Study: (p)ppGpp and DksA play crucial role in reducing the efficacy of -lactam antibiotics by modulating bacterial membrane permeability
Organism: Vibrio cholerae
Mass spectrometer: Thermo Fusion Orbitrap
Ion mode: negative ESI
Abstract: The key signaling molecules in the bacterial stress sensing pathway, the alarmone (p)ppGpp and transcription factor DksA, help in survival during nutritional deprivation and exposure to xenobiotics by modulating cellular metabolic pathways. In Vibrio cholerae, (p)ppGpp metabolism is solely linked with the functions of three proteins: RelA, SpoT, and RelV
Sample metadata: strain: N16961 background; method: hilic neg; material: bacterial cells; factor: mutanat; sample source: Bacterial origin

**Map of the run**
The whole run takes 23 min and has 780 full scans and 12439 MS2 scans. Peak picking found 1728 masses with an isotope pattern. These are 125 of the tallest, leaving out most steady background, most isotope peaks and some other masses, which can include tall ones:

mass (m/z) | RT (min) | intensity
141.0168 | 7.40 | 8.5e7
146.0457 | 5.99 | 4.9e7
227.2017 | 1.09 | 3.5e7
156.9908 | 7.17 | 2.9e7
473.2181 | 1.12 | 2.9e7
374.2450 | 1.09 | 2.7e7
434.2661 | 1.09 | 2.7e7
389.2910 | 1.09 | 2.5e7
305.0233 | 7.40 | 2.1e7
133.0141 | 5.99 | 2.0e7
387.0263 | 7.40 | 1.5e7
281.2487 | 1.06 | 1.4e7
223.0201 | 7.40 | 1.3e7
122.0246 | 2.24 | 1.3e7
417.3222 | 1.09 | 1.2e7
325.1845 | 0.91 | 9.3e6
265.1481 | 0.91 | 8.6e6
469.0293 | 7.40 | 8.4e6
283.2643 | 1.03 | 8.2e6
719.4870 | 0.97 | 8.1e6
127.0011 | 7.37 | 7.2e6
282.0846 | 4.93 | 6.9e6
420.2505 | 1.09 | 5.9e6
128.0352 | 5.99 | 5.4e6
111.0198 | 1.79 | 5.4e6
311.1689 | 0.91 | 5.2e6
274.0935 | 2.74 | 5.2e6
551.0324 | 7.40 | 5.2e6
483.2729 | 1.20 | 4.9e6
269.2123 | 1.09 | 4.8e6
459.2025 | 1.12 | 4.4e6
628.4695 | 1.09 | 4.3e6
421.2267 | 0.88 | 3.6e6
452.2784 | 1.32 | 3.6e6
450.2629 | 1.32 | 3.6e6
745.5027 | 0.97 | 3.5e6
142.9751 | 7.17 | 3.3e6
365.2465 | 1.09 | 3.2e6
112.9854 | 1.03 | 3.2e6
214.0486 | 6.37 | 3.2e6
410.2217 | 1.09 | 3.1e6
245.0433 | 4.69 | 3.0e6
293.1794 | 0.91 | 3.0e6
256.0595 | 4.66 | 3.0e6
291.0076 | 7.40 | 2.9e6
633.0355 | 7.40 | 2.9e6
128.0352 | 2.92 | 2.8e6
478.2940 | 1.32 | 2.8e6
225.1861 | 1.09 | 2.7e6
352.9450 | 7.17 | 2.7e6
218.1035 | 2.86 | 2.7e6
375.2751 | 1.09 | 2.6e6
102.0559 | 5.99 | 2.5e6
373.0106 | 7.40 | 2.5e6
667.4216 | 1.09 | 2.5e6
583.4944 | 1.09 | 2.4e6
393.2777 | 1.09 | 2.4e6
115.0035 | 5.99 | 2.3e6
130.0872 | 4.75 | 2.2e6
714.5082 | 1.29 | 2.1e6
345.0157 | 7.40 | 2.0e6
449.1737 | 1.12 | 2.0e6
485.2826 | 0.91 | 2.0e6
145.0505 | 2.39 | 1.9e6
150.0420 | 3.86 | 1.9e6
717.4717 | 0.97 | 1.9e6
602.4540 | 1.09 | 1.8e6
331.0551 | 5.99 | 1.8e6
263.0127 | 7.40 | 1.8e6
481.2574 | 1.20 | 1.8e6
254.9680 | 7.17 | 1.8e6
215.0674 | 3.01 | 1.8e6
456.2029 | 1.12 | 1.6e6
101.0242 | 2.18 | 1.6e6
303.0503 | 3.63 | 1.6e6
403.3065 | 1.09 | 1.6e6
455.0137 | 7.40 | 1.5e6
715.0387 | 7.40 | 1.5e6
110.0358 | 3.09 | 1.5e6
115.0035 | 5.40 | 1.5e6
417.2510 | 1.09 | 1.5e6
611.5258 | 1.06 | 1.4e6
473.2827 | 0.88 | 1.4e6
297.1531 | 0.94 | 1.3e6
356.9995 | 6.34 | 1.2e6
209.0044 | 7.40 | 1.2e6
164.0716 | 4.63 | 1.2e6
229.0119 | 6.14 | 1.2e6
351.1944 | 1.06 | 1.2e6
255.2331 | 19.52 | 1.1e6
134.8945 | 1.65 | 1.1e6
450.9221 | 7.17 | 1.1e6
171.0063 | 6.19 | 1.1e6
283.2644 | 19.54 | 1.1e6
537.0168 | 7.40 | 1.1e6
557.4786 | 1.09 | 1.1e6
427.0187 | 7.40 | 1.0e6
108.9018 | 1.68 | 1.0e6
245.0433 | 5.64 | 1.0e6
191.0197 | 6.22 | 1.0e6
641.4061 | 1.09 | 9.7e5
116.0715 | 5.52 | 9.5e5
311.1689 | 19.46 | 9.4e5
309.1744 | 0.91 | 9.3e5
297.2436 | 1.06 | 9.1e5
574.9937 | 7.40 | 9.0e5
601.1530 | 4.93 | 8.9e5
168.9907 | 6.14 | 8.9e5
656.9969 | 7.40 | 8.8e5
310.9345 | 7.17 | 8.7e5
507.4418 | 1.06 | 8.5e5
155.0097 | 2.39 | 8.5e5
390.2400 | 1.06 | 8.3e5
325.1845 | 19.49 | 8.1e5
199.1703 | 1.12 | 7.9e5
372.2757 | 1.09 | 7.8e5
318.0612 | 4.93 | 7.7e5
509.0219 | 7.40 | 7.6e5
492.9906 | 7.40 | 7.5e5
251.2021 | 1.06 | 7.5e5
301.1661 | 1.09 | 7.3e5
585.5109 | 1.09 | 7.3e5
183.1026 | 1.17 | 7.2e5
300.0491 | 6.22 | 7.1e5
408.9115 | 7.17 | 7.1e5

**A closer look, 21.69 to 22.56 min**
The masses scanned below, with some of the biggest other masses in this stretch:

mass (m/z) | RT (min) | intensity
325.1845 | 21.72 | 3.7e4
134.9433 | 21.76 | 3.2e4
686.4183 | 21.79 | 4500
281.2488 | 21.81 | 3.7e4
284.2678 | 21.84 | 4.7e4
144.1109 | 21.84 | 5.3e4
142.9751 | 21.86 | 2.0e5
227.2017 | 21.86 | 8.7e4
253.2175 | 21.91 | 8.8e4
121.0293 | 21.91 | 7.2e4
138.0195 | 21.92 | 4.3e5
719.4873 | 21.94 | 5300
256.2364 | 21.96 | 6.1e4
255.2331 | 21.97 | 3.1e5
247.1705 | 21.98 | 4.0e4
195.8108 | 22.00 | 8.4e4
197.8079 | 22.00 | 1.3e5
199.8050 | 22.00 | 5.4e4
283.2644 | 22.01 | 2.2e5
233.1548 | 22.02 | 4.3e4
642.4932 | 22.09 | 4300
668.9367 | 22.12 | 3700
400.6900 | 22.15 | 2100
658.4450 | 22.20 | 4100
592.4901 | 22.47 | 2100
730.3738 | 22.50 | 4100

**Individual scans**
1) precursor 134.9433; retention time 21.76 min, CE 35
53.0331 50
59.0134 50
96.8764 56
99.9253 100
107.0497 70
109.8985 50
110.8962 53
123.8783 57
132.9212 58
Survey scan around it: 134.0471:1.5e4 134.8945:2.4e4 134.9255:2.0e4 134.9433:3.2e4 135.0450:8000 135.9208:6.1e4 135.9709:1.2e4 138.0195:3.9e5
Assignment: Reads as inorganic or metal-containing ion. The spectrum may be mixed.

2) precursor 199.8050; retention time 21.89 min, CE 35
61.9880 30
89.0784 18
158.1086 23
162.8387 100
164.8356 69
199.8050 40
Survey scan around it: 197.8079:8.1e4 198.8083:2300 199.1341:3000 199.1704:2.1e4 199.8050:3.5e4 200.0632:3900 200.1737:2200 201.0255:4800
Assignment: Reads as inorganic or metal-containing ion. A better scan would help confirm this.

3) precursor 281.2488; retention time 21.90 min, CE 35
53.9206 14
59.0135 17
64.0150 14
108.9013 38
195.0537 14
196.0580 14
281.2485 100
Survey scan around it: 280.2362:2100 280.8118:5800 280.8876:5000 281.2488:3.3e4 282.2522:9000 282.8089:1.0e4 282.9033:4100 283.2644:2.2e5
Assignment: The ion is C18H33O2-. A better scan would help confirm this.

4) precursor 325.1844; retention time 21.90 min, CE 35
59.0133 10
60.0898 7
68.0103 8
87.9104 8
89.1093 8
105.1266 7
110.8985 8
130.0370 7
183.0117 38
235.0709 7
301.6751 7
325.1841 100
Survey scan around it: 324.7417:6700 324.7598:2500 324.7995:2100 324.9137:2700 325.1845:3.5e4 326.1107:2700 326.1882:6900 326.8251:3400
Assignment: The ion is C18H29O3S-. A better scan would help confirm this.

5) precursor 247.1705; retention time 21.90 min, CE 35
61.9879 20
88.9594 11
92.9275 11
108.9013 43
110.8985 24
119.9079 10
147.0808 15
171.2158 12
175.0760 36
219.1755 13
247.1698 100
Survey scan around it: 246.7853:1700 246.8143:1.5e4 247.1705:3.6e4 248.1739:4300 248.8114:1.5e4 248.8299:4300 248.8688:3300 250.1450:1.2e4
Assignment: The ion is C16H23O2-. A better scan would help confirm this.

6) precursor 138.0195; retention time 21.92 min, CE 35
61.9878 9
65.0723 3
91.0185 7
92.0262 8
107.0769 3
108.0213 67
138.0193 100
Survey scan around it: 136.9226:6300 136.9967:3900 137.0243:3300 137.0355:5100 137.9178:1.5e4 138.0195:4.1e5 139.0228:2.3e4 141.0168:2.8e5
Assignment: The ion is C6H4NO3-.

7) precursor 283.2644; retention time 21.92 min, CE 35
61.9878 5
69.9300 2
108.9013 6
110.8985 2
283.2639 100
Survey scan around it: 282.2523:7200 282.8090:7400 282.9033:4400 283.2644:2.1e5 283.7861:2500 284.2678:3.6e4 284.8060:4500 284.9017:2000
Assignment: Best ion formula, uncertain: C18H35O2-.

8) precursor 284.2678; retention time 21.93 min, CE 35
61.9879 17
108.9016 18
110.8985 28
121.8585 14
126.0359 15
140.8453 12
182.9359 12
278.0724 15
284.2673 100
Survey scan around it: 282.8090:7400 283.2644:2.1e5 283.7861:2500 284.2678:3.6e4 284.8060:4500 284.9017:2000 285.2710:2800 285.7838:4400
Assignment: Best ion formula, uncertain: C18H35O2-. What was isolated is the M+1 isotope of that ion.

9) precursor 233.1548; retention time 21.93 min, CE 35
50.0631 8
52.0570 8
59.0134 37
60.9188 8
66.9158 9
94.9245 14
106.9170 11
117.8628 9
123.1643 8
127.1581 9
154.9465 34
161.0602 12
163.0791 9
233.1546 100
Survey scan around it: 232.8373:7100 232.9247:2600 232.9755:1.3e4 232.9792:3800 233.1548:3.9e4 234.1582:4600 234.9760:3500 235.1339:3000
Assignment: Best ion formula, uncertain: C15H21O2-.

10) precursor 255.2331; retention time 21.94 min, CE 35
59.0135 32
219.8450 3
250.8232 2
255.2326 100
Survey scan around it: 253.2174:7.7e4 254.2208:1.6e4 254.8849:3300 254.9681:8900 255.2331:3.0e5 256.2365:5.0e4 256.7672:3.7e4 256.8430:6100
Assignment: Ion C16H31O2-, likely [M-H]- of C16H32O2; structure open.
Possible structures for C16H32O2 [M-H]- (probability):
- tetradecan-2-yl acetate, CCCCCCCCCCCCC(C)OC(C)=O, p=5%
- Tetradecyl acetate, CCCCCCCCCCCCCCOC(C)=O, p=5%
- tetradecan-6-yl acetate, CCCCCCCCC(CCCCC)OC(C)=O, p=4%
- tetradecan-7-yl acetate, CCCCCCCC(CCCCCC)OC(C)=O, p=4%
- not listed, p=82%
Fragment ions:
- 255.2326 C16H31O2- precursor
- 59.0135 C2H3O2- loss of C14H28

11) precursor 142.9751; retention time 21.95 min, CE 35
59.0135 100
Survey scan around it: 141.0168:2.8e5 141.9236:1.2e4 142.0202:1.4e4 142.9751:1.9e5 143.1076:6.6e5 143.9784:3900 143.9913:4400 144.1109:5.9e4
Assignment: Best ion formula, uncertain: C2H4ClO5-. This ion alone may not settle the call. The spectrum may be mixed.

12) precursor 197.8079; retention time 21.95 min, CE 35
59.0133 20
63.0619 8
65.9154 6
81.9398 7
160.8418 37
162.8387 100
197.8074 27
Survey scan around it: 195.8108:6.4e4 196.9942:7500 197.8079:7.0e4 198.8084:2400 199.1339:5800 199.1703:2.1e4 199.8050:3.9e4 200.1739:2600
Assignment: Reads as inorganic or metal-containing ion.

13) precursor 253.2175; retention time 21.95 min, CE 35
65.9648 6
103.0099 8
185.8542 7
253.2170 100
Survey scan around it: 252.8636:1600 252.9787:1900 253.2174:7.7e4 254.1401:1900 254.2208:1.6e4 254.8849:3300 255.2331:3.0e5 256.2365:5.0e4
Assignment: Best ion formula, uncertain: C16H29O2-. A better scan would help confirm this.

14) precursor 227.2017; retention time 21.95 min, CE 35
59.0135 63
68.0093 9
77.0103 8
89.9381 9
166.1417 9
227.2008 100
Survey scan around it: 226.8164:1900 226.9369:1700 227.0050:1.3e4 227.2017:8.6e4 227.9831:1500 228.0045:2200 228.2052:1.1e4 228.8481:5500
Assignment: Ion C14H27O2-, likely [M-H]- of C14H28O2; structure open.
Possible structures for C14H28O2 [M-H]- (probability):
- Dodecyl acetate, CCCCCCCCCCCCOC(C)=O, p=25%
- not listed, p=75%
Fragment ions:
- 227.2008 C14H27O2- precursor
- 59.0135 C2H3O2- loss of C12H24

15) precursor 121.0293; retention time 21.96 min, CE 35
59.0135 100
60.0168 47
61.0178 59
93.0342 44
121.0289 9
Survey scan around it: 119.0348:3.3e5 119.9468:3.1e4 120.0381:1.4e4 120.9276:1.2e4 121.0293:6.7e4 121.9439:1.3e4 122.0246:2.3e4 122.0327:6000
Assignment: Ion C7H5O2-, likely [M-H]- of C7H6O2; structure open.

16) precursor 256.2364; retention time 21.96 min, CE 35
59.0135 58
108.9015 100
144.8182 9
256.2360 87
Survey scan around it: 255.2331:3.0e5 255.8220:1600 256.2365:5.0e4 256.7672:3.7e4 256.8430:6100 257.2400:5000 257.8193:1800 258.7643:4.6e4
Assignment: The ion is C16H31O2-. What was isolated is the M+1 isotope of that ion.

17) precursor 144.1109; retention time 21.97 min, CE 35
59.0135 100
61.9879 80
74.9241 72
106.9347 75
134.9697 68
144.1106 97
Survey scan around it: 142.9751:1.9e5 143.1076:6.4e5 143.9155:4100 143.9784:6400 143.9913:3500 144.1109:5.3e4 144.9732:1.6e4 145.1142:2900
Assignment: The ion is C8H15O2-. What was isolated is the M+1 isotope of that ion.

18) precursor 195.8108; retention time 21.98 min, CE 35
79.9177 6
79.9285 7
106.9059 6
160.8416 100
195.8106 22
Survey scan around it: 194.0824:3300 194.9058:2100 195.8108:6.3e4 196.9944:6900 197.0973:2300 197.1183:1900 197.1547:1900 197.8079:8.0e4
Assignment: Reads as inorganic or metal-containing ion.

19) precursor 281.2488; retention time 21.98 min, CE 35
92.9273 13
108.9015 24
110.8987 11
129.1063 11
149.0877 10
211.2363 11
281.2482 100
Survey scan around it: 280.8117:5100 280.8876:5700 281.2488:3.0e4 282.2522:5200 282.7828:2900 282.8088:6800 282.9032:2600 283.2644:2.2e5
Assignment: Best ion formula, uncertain: C18H33O2-.

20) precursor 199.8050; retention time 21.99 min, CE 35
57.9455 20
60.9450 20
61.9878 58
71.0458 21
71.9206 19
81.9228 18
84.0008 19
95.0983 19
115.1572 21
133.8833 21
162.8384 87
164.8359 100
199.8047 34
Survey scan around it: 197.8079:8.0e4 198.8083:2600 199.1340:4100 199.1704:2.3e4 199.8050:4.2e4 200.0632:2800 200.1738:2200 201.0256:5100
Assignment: Reads as inorganic or metal-containing ion.

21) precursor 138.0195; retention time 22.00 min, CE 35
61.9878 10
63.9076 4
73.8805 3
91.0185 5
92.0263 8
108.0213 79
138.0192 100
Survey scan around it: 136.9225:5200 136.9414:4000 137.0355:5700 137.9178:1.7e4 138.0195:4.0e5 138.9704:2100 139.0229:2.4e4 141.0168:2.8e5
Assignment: The ion is C6H4NO3-.

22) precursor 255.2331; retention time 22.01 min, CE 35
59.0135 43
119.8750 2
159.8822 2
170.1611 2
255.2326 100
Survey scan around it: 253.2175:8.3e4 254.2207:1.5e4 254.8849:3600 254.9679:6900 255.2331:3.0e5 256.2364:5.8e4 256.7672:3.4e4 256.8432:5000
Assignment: Ion C16H31O2-, likely [M-H]- of C16H32O2; structure open.
Possible structures for C16H32O2 [M-H]- (probability):
- tetradecan-2-yl acetate, CCCCCCCCCCCCC(C)OC(C)=O, p=9%
- Tetradecyl acetate, CCCCCCCCCCCCCCOC(C)=O, p=8%
- tetradecan-6-yl acetate, CCCCCCCCC(CCCCC)OC(C)=O, p=7%
- tetradecan-7-yl acetate, CCCCCCCC(CCCCCC)OC(C)=O, p=6%
- not listed, p=70%
Fragment ions:
- 255.2326 C16H31O2- precursor
- 59.0135 C2H3O2- loss of C14H28

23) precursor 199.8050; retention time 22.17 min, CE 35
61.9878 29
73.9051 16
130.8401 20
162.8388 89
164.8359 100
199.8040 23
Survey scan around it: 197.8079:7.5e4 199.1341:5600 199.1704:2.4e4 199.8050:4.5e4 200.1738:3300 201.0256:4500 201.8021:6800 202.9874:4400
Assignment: Reads as inorganic or metal-containing ion. A better scan would help confirm this.

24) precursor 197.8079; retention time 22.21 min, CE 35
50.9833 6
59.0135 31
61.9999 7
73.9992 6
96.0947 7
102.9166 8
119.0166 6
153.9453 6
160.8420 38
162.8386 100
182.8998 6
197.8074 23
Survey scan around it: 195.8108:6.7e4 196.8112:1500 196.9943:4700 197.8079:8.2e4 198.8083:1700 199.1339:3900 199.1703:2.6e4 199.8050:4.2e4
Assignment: Reads as inorganic or metal-containing ion.

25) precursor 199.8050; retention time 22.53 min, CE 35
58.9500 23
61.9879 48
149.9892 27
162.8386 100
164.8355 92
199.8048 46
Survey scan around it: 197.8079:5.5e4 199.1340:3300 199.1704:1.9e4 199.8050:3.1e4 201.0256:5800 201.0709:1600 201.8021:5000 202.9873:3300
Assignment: Reads as inorganic or metal-containing ion.

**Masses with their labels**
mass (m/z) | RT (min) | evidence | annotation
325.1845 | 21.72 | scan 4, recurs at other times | probably C18H29O3S- (perhaps background, or a peak's tail)
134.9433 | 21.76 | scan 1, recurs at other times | probably an inorganic or metal-containing ion (perhaps background, or a peak's tail)
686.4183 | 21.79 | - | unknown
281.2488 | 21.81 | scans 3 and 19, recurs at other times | probably C18H33O2- (perhaps background, or a peak's tail)
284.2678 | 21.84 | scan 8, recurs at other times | perhaps an isotope peak of C18H35O2- (perhaps background, or a peak's tail)
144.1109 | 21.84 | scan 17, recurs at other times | perhaps an isotope peak of C8H15O2- (perhaps background, or a peak's tail)
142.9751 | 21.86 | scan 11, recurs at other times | tentatively C2H4ClO5- (the spectrum may be mixed) (perhaps background, or a peak's tail)
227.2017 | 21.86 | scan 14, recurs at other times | probably C14H28O2 [M-H]- (perhaps background, or a peak's tail)
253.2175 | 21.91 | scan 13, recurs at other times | tentatively C16H29O2- (perhaps background, or a peak's tail)
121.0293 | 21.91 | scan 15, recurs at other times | probably C7H6O2 [M-H]- (perhaps background, or a peak's tail)
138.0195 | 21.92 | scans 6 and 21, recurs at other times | probably C6H4NO3- (perhaps background, or a peak's tail)
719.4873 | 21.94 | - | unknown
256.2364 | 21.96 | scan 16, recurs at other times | perhaps an isotope peak of C16H31O2- (perhaps background, or a peak's tail)
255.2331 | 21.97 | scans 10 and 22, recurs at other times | probably C16H32O2 [M-H]- (perhaps background, or a peak's tail)
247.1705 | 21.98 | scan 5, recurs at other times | probably C16H23O2- (perhaps background, or a peak's tail)
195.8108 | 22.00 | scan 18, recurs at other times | probably an inorganic or metal-containing ion (perhaps background, or a peak's tail)
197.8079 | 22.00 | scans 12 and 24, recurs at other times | probably an inorganic or metal-containing ion (perhaps background, or a peak's tail)
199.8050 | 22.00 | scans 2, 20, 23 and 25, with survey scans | probably an isotope peak of 197.8079
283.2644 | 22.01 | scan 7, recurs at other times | tentatively C18H35O2- (perhaps background, or a peak's tail)
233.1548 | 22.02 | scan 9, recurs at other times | tentatively C15H21O2- (perhaps background, or a peak's tail)
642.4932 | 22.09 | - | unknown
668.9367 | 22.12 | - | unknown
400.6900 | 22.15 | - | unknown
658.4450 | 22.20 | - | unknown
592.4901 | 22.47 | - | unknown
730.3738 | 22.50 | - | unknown